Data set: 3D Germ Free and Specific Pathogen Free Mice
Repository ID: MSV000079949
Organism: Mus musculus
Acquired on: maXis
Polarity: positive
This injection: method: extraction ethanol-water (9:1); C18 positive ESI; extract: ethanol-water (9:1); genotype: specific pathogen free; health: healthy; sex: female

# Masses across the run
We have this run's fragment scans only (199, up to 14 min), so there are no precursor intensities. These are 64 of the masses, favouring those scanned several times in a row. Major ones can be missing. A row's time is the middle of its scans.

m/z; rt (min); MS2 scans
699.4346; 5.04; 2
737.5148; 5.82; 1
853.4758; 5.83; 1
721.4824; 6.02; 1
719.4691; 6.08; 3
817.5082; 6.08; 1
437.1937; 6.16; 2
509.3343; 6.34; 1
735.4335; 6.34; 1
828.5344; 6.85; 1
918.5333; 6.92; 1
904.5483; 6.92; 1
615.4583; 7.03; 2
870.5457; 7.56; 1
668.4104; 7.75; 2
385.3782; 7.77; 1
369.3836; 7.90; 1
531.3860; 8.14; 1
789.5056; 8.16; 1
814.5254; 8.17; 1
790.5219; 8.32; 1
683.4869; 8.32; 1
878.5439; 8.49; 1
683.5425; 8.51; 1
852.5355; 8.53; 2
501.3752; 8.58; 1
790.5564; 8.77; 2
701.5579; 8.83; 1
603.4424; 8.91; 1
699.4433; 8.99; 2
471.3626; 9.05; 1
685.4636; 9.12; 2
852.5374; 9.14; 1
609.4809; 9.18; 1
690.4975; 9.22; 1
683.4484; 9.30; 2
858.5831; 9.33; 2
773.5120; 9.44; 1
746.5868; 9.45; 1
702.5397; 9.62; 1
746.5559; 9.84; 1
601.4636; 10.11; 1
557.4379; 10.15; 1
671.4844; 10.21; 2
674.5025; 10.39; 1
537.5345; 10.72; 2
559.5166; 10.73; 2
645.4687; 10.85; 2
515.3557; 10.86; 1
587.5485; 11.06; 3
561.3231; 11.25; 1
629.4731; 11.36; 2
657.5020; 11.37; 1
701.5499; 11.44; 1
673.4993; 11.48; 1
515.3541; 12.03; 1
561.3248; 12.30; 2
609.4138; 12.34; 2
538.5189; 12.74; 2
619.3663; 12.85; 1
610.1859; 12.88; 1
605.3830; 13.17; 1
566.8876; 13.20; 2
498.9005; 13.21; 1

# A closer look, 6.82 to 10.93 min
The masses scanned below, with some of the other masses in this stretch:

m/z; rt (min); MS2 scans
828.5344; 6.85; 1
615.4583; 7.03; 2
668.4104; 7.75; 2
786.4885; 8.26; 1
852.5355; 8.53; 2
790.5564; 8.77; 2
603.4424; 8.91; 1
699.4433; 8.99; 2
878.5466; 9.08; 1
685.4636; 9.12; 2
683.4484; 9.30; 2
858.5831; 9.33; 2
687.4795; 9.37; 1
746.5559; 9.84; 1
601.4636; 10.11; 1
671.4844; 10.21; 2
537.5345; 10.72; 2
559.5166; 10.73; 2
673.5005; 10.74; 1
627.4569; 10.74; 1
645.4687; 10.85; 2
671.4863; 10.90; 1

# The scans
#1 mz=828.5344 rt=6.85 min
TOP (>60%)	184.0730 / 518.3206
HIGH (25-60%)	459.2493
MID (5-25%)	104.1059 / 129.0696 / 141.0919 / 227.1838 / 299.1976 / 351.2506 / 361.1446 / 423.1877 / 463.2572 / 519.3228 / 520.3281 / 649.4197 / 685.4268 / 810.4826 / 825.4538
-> Low-mass fragments fit 141.0919 C8H13O2+, 129.0696 C10H9+. Formula: undetermined. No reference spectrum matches.

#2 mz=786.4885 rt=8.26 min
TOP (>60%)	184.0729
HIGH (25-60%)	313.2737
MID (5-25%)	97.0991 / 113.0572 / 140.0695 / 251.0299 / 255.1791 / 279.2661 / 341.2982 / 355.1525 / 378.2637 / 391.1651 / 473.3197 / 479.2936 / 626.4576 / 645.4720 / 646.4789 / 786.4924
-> Tentative composition C41H73NO11P+.
Peaks:
- 786.4924: precursor
- 646.4789: C35H69NO7P+
- 645.4720: C39H65O7+
- 626.4576: C35H65NO6P+
- 479.2936: C27H44O5P+
- 473.3197: C29H46O3P+
- 391.1651: C21H28O5P+
- 378.2637: C22H36NO4+
- 313.2737: C19H37O3+

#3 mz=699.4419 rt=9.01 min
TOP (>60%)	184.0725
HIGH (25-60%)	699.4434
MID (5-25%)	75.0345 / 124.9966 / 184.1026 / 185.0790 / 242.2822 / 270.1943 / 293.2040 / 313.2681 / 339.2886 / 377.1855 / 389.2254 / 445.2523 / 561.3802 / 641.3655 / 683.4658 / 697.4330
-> Formula: undetermined. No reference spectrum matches.

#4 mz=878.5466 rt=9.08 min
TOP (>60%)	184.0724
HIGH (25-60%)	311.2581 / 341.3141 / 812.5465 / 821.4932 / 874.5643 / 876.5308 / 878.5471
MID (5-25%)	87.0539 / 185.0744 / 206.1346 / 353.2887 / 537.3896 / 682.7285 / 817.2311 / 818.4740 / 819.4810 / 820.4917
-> Tentative composition C46H82NNaO11P+. This ion alone may not settle the call.

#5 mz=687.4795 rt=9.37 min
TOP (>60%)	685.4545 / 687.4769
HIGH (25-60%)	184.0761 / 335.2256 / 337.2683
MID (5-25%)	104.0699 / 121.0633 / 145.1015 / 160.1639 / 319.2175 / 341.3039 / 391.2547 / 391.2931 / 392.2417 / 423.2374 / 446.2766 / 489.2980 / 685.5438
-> Low-mass fragments fit 145.1015 C11H13+, 104.0699 C4H10NO2+. Formula: undetermined. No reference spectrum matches.

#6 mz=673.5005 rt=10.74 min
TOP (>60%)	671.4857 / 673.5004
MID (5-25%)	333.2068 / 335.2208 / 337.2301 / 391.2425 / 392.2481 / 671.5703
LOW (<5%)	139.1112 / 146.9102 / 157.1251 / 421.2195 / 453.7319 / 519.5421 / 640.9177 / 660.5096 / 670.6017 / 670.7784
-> Tentative composition C39H70NaO7+. This spectrum alone may not be enough to confirm it.

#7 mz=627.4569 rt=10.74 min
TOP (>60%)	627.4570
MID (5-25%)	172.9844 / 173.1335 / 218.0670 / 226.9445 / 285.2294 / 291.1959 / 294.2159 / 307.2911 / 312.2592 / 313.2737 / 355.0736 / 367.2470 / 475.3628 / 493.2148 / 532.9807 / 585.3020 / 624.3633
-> Tentative composition C37H64NaO6+. This ion alone may not settle the call.

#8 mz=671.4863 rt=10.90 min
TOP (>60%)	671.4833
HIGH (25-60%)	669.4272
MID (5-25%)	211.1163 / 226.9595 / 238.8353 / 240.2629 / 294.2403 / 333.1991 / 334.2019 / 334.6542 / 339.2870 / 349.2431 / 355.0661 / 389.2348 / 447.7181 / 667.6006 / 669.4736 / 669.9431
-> Formula: undetermined. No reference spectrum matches.

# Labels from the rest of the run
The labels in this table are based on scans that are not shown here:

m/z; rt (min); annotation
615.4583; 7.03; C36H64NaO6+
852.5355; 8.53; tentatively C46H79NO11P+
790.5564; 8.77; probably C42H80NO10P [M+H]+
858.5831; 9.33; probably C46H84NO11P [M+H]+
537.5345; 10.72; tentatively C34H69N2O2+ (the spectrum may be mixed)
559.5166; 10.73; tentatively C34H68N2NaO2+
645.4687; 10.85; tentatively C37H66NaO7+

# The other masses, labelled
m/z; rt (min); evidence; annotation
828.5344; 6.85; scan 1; unknown
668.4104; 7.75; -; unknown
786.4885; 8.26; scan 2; tentatively C41H73NO11P+
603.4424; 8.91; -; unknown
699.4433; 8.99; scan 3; unknown
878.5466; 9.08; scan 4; tentatively C46H82NNaO11P+
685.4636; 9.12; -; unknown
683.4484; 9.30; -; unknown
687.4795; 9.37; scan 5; unknown
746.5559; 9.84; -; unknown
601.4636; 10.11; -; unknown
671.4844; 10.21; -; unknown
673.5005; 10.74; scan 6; tentatively C39H70NaO7+
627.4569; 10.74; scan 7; tentatively C37H64NaO6+
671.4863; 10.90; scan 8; unknown